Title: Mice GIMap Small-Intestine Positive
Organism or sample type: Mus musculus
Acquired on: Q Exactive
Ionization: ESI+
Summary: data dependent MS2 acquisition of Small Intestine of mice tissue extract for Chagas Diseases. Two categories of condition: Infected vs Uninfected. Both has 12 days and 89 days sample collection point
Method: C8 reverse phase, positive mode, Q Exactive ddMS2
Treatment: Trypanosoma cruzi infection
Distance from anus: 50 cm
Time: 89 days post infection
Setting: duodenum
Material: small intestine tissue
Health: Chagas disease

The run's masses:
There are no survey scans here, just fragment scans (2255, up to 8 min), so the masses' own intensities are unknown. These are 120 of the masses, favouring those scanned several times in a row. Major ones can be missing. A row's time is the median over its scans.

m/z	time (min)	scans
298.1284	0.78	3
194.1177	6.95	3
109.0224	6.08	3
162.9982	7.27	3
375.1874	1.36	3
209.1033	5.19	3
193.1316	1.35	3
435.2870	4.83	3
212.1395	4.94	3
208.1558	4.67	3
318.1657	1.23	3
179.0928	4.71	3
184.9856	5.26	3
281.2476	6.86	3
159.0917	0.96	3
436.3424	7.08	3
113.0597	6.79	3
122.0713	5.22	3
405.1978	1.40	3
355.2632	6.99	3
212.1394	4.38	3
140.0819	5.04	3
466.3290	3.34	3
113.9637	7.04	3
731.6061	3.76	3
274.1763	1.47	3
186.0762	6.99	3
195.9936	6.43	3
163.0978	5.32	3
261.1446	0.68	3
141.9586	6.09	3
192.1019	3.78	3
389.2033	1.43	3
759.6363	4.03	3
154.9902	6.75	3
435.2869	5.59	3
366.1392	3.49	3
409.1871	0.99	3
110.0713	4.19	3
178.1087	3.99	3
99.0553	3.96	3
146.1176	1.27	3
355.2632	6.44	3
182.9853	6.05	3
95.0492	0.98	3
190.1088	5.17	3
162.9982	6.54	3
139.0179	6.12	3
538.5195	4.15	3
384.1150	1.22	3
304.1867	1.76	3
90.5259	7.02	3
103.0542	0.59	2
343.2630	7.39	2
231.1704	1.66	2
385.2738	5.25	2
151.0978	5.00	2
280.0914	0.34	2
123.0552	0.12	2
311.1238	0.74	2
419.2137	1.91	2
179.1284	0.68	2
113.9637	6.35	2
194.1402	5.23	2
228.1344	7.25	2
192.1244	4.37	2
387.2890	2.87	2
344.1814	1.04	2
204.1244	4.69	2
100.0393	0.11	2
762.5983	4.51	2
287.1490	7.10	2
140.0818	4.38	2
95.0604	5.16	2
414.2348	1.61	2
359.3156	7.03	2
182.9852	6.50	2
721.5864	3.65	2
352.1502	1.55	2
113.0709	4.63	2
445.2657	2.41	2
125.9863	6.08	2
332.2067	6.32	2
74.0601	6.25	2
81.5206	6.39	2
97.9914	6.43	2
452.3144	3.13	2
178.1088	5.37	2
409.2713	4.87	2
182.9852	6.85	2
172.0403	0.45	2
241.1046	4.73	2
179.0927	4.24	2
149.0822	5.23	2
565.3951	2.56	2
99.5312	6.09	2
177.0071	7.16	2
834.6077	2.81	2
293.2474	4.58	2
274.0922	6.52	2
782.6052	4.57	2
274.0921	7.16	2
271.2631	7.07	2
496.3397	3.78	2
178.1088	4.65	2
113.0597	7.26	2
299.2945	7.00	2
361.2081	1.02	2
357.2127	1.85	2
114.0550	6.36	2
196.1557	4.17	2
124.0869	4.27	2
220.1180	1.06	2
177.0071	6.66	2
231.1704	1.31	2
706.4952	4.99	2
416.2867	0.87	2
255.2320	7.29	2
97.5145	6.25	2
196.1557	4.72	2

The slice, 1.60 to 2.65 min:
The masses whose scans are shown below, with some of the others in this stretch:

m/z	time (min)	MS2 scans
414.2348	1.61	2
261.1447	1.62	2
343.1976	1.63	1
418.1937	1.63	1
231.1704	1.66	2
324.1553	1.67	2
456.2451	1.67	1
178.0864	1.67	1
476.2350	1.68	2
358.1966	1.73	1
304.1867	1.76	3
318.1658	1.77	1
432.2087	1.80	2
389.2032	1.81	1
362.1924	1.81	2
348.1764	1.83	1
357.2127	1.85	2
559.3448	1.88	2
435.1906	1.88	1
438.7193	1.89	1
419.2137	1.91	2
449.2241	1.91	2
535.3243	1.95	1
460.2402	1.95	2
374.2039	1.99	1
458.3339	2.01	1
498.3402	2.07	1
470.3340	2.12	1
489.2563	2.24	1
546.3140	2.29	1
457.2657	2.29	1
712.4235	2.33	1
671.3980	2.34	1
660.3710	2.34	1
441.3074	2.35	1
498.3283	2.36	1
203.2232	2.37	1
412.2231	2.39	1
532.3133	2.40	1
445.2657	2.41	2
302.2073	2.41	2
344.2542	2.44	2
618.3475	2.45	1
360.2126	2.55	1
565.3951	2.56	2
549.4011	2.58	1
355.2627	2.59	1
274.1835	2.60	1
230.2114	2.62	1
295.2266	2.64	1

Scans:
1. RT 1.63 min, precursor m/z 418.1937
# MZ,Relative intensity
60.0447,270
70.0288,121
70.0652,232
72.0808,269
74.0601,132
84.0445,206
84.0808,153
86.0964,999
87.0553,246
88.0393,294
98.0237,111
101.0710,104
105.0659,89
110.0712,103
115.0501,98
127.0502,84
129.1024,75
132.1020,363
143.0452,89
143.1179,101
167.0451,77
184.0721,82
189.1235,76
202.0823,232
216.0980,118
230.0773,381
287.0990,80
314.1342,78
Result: Ion C16H28N5O8+, likely [M+H]+ of C16H27N5O8; structure open. Confidence 0.97. Likely class: Polypeptides.
Annotated peaks: m/z 60.0447 C2H6NO+; m/z 70.0288 C3H4NO+; m/z 70.0652 C4H8N+; m/z 72.0808 C4H10N+; m/z 74.0601 C3H8NO+; m/z 84.0445 C4H6NO+; m/z 84.0808 C5H10N+; m/z 86.0964 C5H12N+; m/z 87.0553 C3H7N2O+; m/z 88.0393 C3H6NO2+; m/z 98.0237 C4H4NO2+; m/z 101.0710 C4H9N2O+; m/z 105.0659 C3H9N2O2+; m/z 110.0712 C5H8N3+; m/z 115.0501 C4H7N2O2+; m/z 127.0502 C5H7N2O2+; m/z 129.1024 C6H13N2O+; m/z 132.1020 C6H14NO2+; m/z 143.0452 C5H7N2O3+; m/z 143.1179 C7H15N2O+; m/z 167.0451 C7H7N2O3+; m/z 189.1235 C8H17N2O3+; m/z 202.0823 C7H12N3O4+; m/z 216.0980 C8H14N3O4+; m/z 230.0773 C8H12N3O5+; m/z 287.0990 C10H15N4O6+; m/z 314.1342 C13H20N3O6+
Possible structures for C16H27N5O8 [M+H]+ (probability): CC(C)CC(NC(=O)CNC(=O)C(CC(=O)O)NC(=O)C(N)CC(N)=O)C(=O)O (in silico): 0.15; CCC(C)C(NC(=O)CNC(=O)C(CC(=O)O)NC(=O)C(N)CC(N)=O)C(=O)O (in silico): 0.05; none of these: 0.80

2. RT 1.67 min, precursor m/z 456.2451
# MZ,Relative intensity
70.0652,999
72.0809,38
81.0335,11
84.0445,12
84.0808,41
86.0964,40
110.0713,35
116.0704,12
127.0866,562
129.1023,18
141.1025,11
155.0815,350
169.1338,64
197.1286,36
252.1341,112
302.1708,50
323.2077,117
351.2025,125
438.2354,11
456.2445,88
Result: Ion C20H34N5O7+, likely [M+H]+ of C20H33N5O7; structure open. Confidence 1.00. Likely class: Polypeptides.
Annotated peaks: m/z 70.0652 C4H8N+; m/z 84.0808 C5H10N+; m/z 86.0964 C5H12N+; m/z 127.0866 C6H11N2O+; m/z 155.0815 C7H11N2O2+; m/z 169.1338 C9H17N2O+; m/z 252.1341 C12H18N3O3+; m/z 302.1708 C13H24N3O5+; m/z 323.2077 C16H27N4O3+; m/z 351.2025 C17H27N4O4+; m/z 456.2445 C20H34N5O7+ precursor
Possible structures for C20H33N5O7 [M+H]+ (probability): CC(C)C(NC(=O)C1CCCN1C(=O)C1CCCN1C(=O)CN)C(=O)NC(CO)C(=O)O (in silico): 0.22; none of these: 0.78

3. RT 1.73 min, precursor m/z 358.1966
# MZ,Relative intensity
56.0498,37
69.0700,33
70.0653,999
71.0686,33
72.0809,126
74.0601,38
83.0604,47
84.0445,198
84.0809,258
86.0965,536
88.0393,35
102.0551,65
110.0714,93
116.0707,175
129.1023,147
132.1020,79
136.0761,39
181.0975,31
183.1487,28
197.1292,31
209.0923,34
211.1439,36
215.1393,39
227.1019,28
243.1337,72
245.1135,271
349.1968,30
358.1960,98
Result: Ion C16H28N3O6+, likely [M+H]+ of C16H27N3O6; structure open. Confidence 0.93. Likely class: Carboxylic acids and derivatives.
Annotated peaks: m/z 70.0653 C4H8N+; m/z 72.0809 C4H10N+; m/z 83.0604 C4H7N2+; m/z 84.0445 C4H6NO+; m/z 84.0809 C5H10N+; m/z 86.0965 C5H12N+; m/z 102.0551 C4H8NO2+; m/z 110.0714 C5H8N3+; m/z 116.0707 C5H10NO2+; m/z 129.1023 C6H13N2O+; m/z 132.1020 C6H14NO2+; m/z 243.1337 C11H19N2O4+; m/z 245.1135 C10H17N2O5+; m/z 358.1960 C16H28N3O6+ precursor
Possible structures for C16H27N3O6 [M+H]+ (probability): Pro-Glu-Ile, CCC(C)C(NC(=O)C(CCC(=O)O)NC(=O)C1CCCN1)C(=O)O: 0.12; Glu-Ile-Pro, CCC(C)C(NC(=O)C(N)CCC(=O)O)C(=O)N1CCCC1C(=O)O: 0.03; none of these: 0.85

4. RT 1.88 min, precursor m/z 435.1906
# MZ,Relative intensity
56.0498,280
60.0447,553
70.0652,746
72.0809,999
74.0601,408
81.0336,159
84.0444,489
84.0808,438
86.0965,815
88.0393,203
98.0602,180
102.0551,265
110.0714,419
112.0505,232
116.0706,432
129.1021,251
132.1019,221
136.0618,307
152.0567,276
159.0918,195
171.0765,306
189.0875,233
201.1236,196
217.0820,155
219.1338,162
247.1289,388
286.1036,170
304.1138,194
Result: Fragments with one fitting formula: 171.0765 C7H11N2O3+, 159.0918 C10H11N2+, 136.0618 C5H6N5+, 132.1019 C6H14NO2+, 129.1021 C6H13N2O+, 116.0706 C5H10NO2+, 112.0505 C4H6N3O+, 110.0714 C5H8N3+, 102.0551 C4H8NO2+, 98.0602 C5H8NO+, 88.0393 C3H6NO2+, 86.0965 C5H12N+, 84.0808 C5H10N+, 84.0444 C4H6NO+, 81.0336 C5H5O+, 74.0601 C3H8NO+, 72.0809 C4H10N+, 70.0652 C4H8N+, 60.0447 C2H6NO+, 56.0498 C3H6N+. Possible markers: 159.0918 (tryptophan immonium), 136.0618 (protonated adenine), 110.0714 (histidine immonium). Tentative formulas, best first: C17H31N4O7S+, score 0.19. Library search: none.

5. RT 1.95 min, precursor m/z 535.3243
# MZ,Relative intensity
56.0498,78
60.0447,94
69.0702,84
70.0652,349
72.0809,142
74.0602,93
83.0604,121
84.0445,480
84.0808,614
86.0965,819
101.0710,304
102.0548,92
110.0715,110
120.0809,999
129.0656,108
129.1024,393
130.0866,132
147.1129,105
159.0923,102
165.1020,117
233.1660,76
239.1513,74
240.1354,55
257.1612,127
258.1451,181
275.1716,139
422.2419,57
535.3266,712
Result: Ion C26H43N6O6+, likely [M+H]+ of C26H42N6O6; structure open. Confidence 0.77.
Annotated peaks: m/z 56.0498 C3H6N+; m/z 60.0447 C2H6NO+; m/z 69.0702 C5H9+; m/z 70.0652 C4H8N+; m/z 72.0809 C4H10N+; m/z 74.0602 C3H8NO+; m/z 83.0604 C4H7N2+; m/z 84.0445 C4H6NO+; m/z 84.0808 C5H10N+; m/z 86.0965 C5H12N+; m/z 101.0710 C4H9N2O+; m/z 102.0548 C4H8NO2+; m/z 110.0715 C5H8N3+; m/z 120.0809 C8H10N+; m/z 129.0656 C5H9N2O2+; m/z 129.1024 C6H13N2O+; m/z 130.0866 C6H12NO2+; m/z 147.1129 C6H15N2O2+; m/z 159.0923 C10H11N2+; m/z 165.1020 C9H13N2O+; m/z 257.1612 C11H21N4O3+; m/z 258.1451 C11H20N3O4+; m/z 275.1716 C11H23N4O4+; m/z 535.3266 C26H43N6O6+ precursor

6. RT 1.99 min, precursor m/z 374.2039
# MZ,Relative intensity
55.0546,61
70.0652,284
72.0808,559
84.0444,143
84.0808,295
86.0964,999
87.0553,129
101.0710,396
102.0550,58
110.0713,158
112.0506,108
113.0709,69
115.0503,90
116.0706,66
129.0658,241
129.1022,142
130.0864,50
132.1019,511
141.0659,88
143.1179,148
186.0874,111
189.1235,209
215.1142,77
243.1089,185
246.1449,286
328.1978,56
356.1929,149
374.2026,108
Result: Ion C15H28N5O6+, likely [M+H]+ of C15H27N5O6; structure open. Confidence 0.98. Likely class: Polypeptides.
Annotated peaks: m/z 55.0546 C4H7+; m/z 70.0652 C4H8N+; m/z 72.0808 C4H10N+; m/z 84.0444 C4H6NO+; m/z 84.0808 C5H10N+; m/z 86.0964 C5H12N+; m/z 87.0553 C3H7N2O+; m/z 101.0710 C4H9N2O+; m/z 102.0550 C4H8NO2+; m/z 110.0713 C5H8N3+; m/z 112.0506 C4H6N3O+; m/z 113.0709 C5H9N2O+; m/z 115.0503 C4H7N2O2+; m/z 116.0706 C5H10NO2+; m/z 129.0658 C5H9N2O2+; m/z 129.1022 C6H13N2O+; m/z 130.0864 C6H12NO2+; m/z 132.1019 C6H14NO2+; m/z 141.0659 C6H9N2O2+; m/z 143.1179 C7H15N2O+; m/z 186.0874 C7H12N3O3+; m/z 189.1235 C8H17N2O3+; m/z 215.1142 C8H15N4O3+; m/z 243.1089 C9H15N4O4+; m/z 246.1449 C10H20N3O4+; m/z 328.1978 C14H26N5O4+ (loss of CH2O2); m/z 356.1929 C15H26N5O5+ (loss of H2O); m/z 374.2026 C15H28N5O6+ precursor

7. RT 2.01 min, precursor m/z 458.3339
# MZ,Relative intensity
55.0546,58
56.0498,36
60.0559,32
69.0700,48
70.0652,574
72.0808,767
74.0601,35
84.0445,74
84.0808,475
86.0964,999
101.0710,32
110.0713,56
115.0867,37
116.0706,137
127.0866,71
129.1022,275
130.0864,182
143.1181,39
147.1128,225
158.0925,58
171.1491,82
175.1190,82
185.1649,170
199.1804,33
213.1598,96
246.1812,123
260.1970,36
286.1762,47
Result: Ion C22H44N5O5+, likely [M+H]+ of C22H43N5O5; structure open. Confidence 0.90. Likely class: Polypeptides.
Annotated peaks: m/z 55.0546 C4H7+; m/z 69.0700 C5H9+; m/z 70.0652 C4H8N+; m/z 72.0808 C4H10N+; m/z 84.0445 C4H6NO+; m/z 84.0808 C5H10N+; m/z 86.0964 C5H12N+; m/z 110.0713 C5H8N3+; m/z 116.0706 C5H10NO2+; m/z 127.0866 C6H11N2O+; m/z 129.1022 C6H13N2O+; m/z 130.0864 C6H12NO2+; m/z 147.1128 C6H15N2O2+; m/z 158.0925 C6H12N3O2+; m/z 171.1491 C9H19N2O+; m/z 175.1190 C6H15N4O2+; m/z 185.1649 C10H21N2O+; m/z 213.1598 C11H21N2O2+; m/z 246.1812 C11H24N3O3+; m/z 286.1762 C13H24N3O4+
Possible structures for C22H43N5O5 [M+H]+ (probability): CC(C)CC(NC(=O)C(NC(=O)C(N)C(C)C)C(C)C)C(=O)NC(CCCCN)C(=O)O (in silico): 0.08; CCC(C)C(NC(=O)C(NC(=O)C(N)C(C)C)C(C)C)C(=O)NC(CCCCN)C(=O)O (in silico): 0.03; none of these: 0.89

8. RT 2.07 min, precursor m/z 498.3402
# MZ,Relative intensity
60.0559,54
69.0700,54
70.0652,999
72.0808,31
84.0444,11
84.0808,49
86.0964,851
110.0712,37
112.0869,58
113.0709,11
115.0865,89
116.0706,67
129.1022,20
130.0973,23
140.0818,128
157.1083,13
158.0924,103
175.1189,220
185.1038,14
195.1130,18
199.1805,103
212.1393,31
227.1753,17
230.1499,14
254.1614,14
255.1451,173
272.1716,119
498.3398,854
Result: Ion formula C23H44N7O5+; adduct and structure open. Confidence 1.00. Likely class: Polypeptides.
Annotated peaks: m/z 69.0700 C5H9+; m/z 70.0652 C4H8N+; m/z 84.0808 C5H10N+; m/z 86.0964 C5H12N+; m/z 112.0869 C5H10N3+; m/z 115.0865 C5H11N2O+; m/z 116.0706 C5H10NO2+; m/z 140.0818 C6H10N3O+; m/z 158.0924 C6H12N3O2+; m/z 175.1189 C6H15N4O2+; m/z 199.1805 C11H23N2O+; m/z 255.1451 C11H19N4O3+; m/z 272.1716 C11H22N5O3+; m/z 498.3398 C23H44N7O5+ precursor

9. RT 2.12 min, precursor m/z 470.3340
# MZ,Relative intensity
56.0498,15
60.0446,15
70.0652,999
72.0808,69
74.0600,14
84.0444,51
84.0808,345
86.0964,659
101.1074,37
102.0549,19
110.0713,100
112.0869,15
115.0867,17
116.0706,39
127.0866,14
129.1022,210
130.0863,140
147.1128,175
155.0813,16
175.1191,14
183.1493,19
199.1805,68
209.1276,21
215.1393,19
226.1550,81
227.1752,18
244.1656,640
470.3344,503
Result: Ion formula C23H44N5O5+; adduct and structure open. Confidence 1.00.
Annotated peaks: m/z 70.0652 C4H8N+; m/z 72.0808 C4H10N+; m/z 84.0444 C4H6NO+; m/z 84.0808 C5H10N+; m/z 86.0964 C5H12N+; m/z 110.0713 C5H8N3+; m/z 129.1022 C6H13N2O+; m/z 130.0863 C6H12NO2+; m/z 147.1128 C6H15N2O2+; m/z 199.1805 C11H23N2O+; m/z 226.1550 C11H20N3O2+; m/z 244.1656 C11H22N3O3+; m/z 470.3344 C23H44N5O5+ precursor

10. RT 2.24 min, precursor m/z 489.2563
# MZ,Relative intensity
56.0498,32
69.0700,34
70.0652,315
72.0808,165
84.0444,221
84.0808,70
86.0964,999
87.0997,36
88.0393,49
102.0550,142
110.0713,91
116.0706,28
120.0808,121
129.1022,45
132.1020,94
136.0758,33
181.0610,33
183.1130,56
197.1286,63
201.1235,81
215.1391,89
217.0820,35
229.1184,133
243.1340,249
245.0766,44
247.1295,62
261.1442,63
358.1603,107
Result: Ion C21H37N4O9+, likely [M+H]+ of C21H36N4O9; structure open. Confidence 0.91. Likely class: Polypeptides.
Annotated peaks: m/z 70.0652 C4H8N+; m/z 72.0808 C4H10N+; m/z 84.0444 C4H6NO+; m/z 84.0808 C5H10N+; m/z 86.0964 C5H12N+; m/z 88.0393 C3H6NO2+; m/z 102.0550 C4H8NO2+; m/z 110.0713 C5H8N3+; m/z 120.0808 C8H10N+; m/z 129.1022 C6H13N2O+; m/z 132.1020 C6H14NO2+; m/z 183.1130 C9H15N2O2+; m/z 197.1286 C10H17N2O2+; m/z 201.1235 C9H17N2O3+; m/z 215.1391 C10H19N2O3+; m/z 229.1184 C10H17N2O4+; m/z 243.1340 C11H19N2O4+; m/z 245.0766 C9H13N2O6+; m/z 247.1295 C10H19N2O5+; m/z 261.1442 C11H21N2O5+; m/z 358.1603 C15H24N3O7+

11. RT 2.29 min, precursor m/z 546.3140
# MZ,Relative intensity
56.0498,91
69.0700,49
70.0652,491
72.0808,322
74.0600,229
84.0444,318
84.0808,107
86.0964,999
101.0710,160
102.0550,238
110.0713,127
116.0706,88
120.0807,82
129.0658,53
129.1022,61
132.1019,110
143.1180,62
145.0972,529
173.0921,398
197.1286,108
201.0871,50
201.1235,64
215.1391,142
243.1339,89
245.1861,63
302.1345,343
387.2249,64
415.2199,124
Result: Ion C24H44N5O9+, likely [M+H]+ of C24H43N5O9; structure open. Confidence 0.90.
Annotated peaks: m/z 56.0498 C3H6N+; m/z 69.0700 C5H9+; m/z 70.0652 C4H8N+; m/z 72.0808 C4H10N+; m/z 74.0600 C3H8NO+; m/z 84.0444 C4H6NO+; m/z 84.0808 C5H10N+; m/z 86.0964 C5H12N+; m/z 101.0710 C4H9N2O+; m/z 102.0550 C4H8NO2+; m/z 110.0713 C5H8N3+; m/z 116.0706 C5H10NO2+; m/z 120.0807 C8H10N+; m/z 129.0658 C5H9N2O2+; m/z 129.1022 C6H13N2O+; m/z 132.1019 C6H14NO2+; m/z 143.1180 C7H15N2O+; m/z 145.0972 C6H13N2O2+; m/z 173.0921 C7H13N2O3+; m/z 197.1286 C10H17N2O2+; m/z 201.0871 C8H13N2O4+; m/z 201.1235 C9H17N2O3+; m/z 215.1391 C10H19N2O3+; m/z 243.1339 C11H19N2O4+; m/z 245.1861 C12H25N2O3+; m/z 302.1345 C12H20N3O6+; m/z 387.2249 C17H31N4O6+

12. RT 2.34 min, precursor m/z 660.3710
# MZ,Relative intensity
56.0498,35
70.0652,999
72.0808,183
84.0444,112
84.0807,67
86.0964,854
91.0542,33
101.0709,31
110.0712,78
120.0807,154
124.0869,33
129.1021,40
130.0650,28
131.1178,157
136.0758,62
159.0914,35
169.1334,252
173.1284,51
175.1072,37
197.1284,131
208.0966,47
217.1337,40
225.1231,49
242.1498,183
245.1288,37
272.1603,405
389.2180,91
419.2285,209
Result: Ion C32H50N7O8+, likely [M+H]+ of C32H49N7O8; structure open. Confidence 0.91. Likely class: Polypeptides.
Annotated peaks: m/z 70.0652 C4H8N+; m/z 72.0808 C4H10N+; m/z 84.0444 C4H6NO+; m/z 84.0807 C5H10N+; m/z 86.0964 C5H12N+; m/z 110.0712 C5H8N3+; m/z 120.0807 C8H10N+; m/z 131.1178 C6H15N2O+; m/z 136.0758 C8H10NO+; m/z 169.1334 C9H17N2O+; m/z 173.1284 C8H17N2O2+; m/z 197.1284 C10H17N2O2+; m/z 208.0966 C11H14NO3+; m/z 217.1337 C13H17N2O+; m/z 225.1231 C11H17N2O3+; m/z 242.1498 C11H20N3O3+; m/z 272.1603 C12H22N3O4+; m/z 419.2285 C21H31N4O5+
Possible structures for C32H49N7O8 [M+H]+ (probability): CC(C)CC(N)C(=O)NC(CCC(N)=O)C(=O)NC(Cc1ccccc1)C(=O)N1CCCC1C(=O)NC(C(=O)NCC(=O)O)C(C)C (in silico): 0.15; none of these: 0.85

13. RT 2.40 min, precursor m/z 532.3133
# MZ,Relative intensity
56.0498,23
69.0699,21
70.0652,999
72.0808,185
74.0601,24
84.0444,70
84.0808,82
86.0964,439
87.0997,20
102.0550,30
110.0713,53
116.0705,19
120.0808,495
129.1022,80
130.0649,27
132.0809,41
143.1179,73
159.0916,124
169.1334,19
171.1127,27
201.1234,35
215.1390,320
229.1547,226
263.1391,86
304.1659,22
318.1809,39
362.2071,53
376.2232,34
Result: Ion C27H42N5O6+, likely [M+H]+ of C27H41N5O6; structure open. Confidence 0.94.
Annotated peaks: m/z 70.0652 C4H8N+; m/z 72.0808 C4H10N+; m/z 84.0444 C4H6NO+; m/z 84.0808 C5H10N+; m/z 86.0964 C5H12N+; m/z 110.0713 C5H8N3+; m/z 120.0808 C8H10N+; m/z 129.1022 C6H13N2O+; m/z 132.0809 C9H10N+; m/z 143.1179 C7H15N2O+; m/z 159.0916 C10H11N2+; m/z 215.1390 C10H19N2O3+; m/z 229.1547 C11H21N2O3+; m/z 263.1391 C14H19N2O3+; m/z 362.2071 C19H28N3O4+
Possible structures for C27H41N5O6 [M+H]+ (probability): CCC(C)C(NC(=O)CN)C(=O)NC(Cc1ccccc1)C(=O)N1CCCC1C(=O)NC(C(=O)O)C(C)C (in silico): 0.18; none of these: 0.82

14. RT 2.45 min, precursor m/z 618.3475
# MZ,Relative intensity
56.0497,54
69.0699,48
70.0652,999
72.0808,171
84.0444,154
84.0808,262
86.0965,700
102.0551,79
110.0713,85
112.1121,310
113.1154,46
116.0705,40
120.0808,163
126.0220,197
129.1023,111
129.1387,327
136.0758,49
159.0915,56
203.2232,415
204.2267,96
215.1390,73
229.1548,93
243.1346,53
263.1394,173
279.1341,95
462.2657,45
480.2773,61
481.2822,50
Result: Ion C31H48N5O8+, likely [M+H]+ of C31H47N5O8; structure open. Confidence 0.91.
Annotated peaks: m/z 56.0497 C3H6N+; m/z 69.0699 C5H9+; m/z 70.0652 C4H8N+; m/z 72.0808 C4H10N+; m/z 84.0444 C4H6NO+; m/z 84.0808 C5H10N+; m/z 86.0965 C5H12N+; m/z 102.0551 C4H8NO2+; m/z 110.0713 C5H8N3+; m/z 112.1121 C7H14N+; m/z 116.0705 C5H10NO2+; m/z 120.0808 C8H10N+; m/z 129.1023 C6H13N2O+; m/z 129.1387 C7H17N2+; m/z 136.0758 C8H10NO+; m/z 159.0915 C10H11N2+; m/z 203.2232 C10H27N4+; m/z 215.1390 C10H19N2O3+; m/z 229.1548 C11H21N2O3+; m/z 243.1346 C11H19N2O4+; m/z 263.1394 C14H19N2O3+; m/z 279.1341 C14H19N2O4+; m/z 481.2822 C27H37N4O4+
Possible structures for C31H47N5O8 [M+H]+ (probability): CCC(C)C(NC(=O)C(N)CCC(=O)O)C(=O)NC(CC(C)C)C(=O)N1CCCC1C(=O)NC(Cc1ccccc1)C(=O)O (in silico): 0.08; CCC(C)C(NC(=O)C(N)CCC(=O)O)C(=O)NC(C(=O)N1CCCC1C(=O)NC(Cc1ccccc1)C(=O)O)C(C)CC (in silico): 0.06; none of these: 0.86

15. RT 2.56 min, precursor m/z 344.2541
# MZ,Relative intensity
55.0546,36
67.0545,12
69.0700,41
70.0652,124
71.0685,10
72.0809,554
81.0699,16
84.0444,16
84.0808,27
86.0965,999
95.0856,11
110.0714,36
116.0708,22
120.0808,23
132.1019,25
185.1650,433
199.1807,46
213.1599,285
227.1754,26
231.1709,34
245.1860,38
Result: Ion formula C17H34N3O4+; adduct and structure open. Confidence 1.00. Likely class: Polypeptides.
Annotated peaks: m/z 69.0700 C5H9+; m/z 70.0652 C4H8N+; m/z 72.0809 C4H10N+; m/z 86.0965 C5H12N+; m/z 185.1650 C10H21N2O+; m/z 199.1807 C11H23N2O+; m/z 213.1599 C11H21N2O2+

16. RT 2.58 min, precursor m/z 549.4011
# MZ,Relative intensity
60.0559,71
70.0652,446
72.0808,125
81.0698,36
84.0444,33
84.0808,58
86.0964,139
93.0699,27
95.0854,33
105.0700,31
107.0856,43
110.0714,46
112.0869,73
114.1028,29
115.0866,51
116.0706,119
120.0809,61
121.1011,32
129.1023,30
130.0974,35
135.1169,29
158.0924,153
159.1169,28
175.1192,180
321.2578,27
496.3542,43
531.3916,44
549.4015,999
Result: Ion C30H53N4O5+, likely [M+H]+ of C30H52N4O5; structure open. Confidence 0.90. Likely class: Steroids and steroid derivatives.
Annotated peaks: m/z 70.0652 C4H8N+; m/z 72.0808 C4H10N+; m/z 81.0698 C6H9+; m/z 84.0444 C4H6NO+; m/z 84.0808 C5H10N+; m/z 86.0964 C5H12N+; m/z 93.0699 C7H9+; m/z 95.0854 C7H11+; m/z 105.0700 C8H9+; m/z 107.0856 C8H11+; m/z 110.0714 C5H8N3+; m/z 112.0869 C5H10N3+; m/z 114.1028 C5H12N3+; m/z 115.0866 C5H11N2O+; m/z 116.0706 C5H10NO2+; m/z 120.0809 C8H10N+; m/z 121.1011 C9H13+; m/z 129.1023 C6H13N2O+; m/z 130.0974 C5H12N3O+; m/z 135.1169 C10H15+; m/z 158.0924 C6H12N3O2+; m/z 159.1169 C12H15+; m/z 175.1192 C6H15N4O2+; m/z 496.3542 C30H46N3O3+ (loss of 2 H2O + NH3); m/z 531.3916 C30H51N4O4+ (loss of H2O); m/z 549.4015 C30H53N4O5+ precursor

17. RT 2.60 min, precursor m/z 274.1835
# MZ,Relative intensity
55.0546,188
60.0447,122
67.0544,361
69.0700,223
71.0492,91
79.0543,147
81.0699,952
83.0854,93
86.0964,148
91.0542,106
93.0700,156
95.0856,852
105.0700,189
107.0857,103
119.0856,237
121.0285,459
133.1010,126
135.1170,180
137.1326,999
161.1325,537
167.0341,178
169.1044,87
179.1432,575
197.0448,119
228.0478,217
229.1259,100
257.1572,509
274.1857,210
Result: Ion formula C14H28NO2S+; adduct and structure open. Confidence 0.96.
Annotated peaks: m/z 55.0546 C4H7+; m/z 60.0447 C2H6NO+; m/z 67.0544 C5H7+; m/z 69.0700 C5H9+; m/z 71.0492 C4H7O+; m/z 79.0543 C6H7+; m/z 81.0699 C6H9+; m/z 83.0854 C6H11+; m/z 86.0964 C5H12N+; m/z 91.0542 C7H7+; m/z 93.0700 C7H9+; m/z 95.0856 C7H11+; m/z 105.0700 C8H9+; m/z 107.0857 C8H11+; m/z 119.0856 C9H11+; m/z 133.1010 C10H13+; m/z 135.1170 C10H15+; m/z 137.1326 C10H17+; m/z 161.1325 C12H17+; m/z 169.1044 C10H17S+; m/z 179.1432 C12H19O+; m/z 229.1259 C12H21O2S+ (loss of C2H7N); m/z 257.1572 C14H25O2S+ (loss of NH3); m/z 274.1857 C14H28NO2S+ precursor

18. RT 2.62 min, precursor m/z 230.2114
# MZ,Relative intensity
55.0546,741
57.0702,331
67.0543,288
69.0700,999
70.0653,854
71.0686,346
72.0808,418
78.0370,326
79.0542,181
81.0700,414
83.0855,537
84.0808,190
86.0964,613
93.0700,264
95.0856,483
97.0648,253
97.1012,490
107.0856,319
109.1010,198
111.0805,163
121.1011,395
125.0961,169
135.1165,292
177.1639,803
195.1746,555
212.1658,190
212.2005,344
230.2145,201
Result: Ion formula C13H28NO2+; adduct and structure open. Confidence 0.95.
Annotated peaks: m/z 55.0546 C4H7+; m/z 57.0702 C4H9+; m/z 67.0543 C5H7+; m/z 69.0700 C5H9+; m/z 79.0542 C6H7+; m/z 81.0700 C6H9+; m/z 83.0855 C6H11+; m/z 93.0700 C7H9+; m/z 95.0856 C7H11+; m/z 97.0648 C6H9O+; m/z 97.1012 C7H13+; m/z 107.0856 C8H11+; m/z 109.1010 C8H13+; m/z 111.0805 C7H11O+; m/z 121.1011 C9H13+; m/z 125.0961 C8H13O+; m/z 135.1165 C10H15+; m/z 177.1639 C13H21+ (loss of 2 H2O + NH3); m/z 195.1746 C13H23O+ (loss of H2O + NH3); m/z 212.2005 C13H26NO+ (loss of H2O)

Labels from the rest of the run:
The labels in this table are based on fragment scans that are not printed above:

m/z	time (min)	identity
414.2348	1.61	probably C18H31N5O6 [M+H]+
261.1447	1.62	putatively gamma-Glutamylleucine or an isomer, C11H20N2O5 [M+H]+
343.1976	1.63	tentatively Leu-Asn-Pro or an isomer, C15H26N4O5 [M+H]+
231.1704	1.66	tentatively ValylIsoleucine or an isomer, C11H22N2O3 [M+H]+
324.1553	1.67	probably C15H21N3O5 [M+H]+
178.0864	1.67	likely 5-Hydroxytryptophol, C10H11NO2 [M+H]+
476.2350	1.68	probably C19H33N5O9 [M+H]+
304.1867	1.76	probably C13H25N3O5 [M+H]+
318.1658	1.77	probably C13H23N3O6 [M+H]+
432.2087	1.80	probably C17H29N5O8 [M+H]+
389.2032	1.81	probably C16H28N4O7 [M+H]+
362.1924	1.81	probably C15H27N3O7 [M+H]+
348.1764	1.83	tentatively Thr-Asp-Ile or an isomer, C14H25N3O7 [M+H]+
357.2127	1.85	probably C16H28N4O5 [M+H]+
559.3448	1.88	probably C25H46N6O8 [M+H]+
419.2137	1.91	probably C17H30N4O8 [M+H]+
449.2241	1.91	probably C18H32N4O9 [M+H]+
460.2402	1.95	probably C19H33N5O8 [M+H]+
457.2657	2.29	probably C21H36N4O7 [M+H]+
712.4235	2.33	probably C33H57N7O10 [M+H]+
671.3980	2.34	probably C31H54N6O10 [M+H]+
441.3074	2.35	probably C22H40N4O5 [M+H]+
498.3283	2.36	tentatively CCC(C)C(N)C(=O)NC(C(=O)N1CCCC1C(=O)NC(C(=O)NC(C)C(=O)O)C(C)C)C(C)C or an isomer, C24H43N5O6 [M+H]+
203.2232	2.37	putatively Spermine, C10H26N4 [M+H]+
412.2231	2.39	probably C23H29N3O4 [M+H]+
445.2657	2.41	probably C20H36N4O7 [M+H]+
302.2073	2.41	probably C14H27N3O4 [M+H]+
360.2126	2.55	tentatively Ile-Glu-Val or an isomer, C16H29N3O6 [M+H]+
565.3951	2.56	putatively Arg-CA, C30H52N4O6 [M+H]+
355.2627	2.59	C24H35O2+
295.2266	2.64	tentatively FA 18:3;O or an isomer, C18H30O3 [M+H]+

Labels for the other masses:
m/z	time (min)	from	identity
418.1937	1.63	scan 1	probably C16H27N5O8 [M+H]+
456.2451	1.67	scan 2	probably C20H33N5O7 [M+H]+
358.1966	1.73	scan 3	probably C16H27N3O6 [M+H]+
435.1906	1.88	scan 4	unknown
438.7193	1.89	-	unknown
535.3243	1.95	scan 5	probably C26H42N6O6 [M+H]+
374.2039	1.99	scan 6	probably C15H27N5O6 [M+H]+
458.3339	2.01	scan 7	probably C22H43N5O5 [M+H]+
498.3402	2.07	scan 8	C23H44N7O5+
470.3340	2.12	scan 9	C23H44N5O5+
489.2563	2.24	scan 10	probably C21H36N4O9 [M+H]+
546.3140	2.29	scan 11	probably C24H43N5O9 [M+H]+
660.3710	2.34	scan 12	probably C32H49N7O8 [M+H]+
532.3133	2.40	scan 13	probably C27H41N5O6 [M+H]+
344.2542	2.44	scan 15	C17H34N3O4+
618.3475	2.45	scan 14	probably C31H47N5O8 [M+H]+
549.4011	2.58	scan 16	probably C30H52N4O5 [M+H]+
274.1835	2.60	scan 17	C14H28NO2S+
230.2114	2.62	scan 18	C13H28NO2+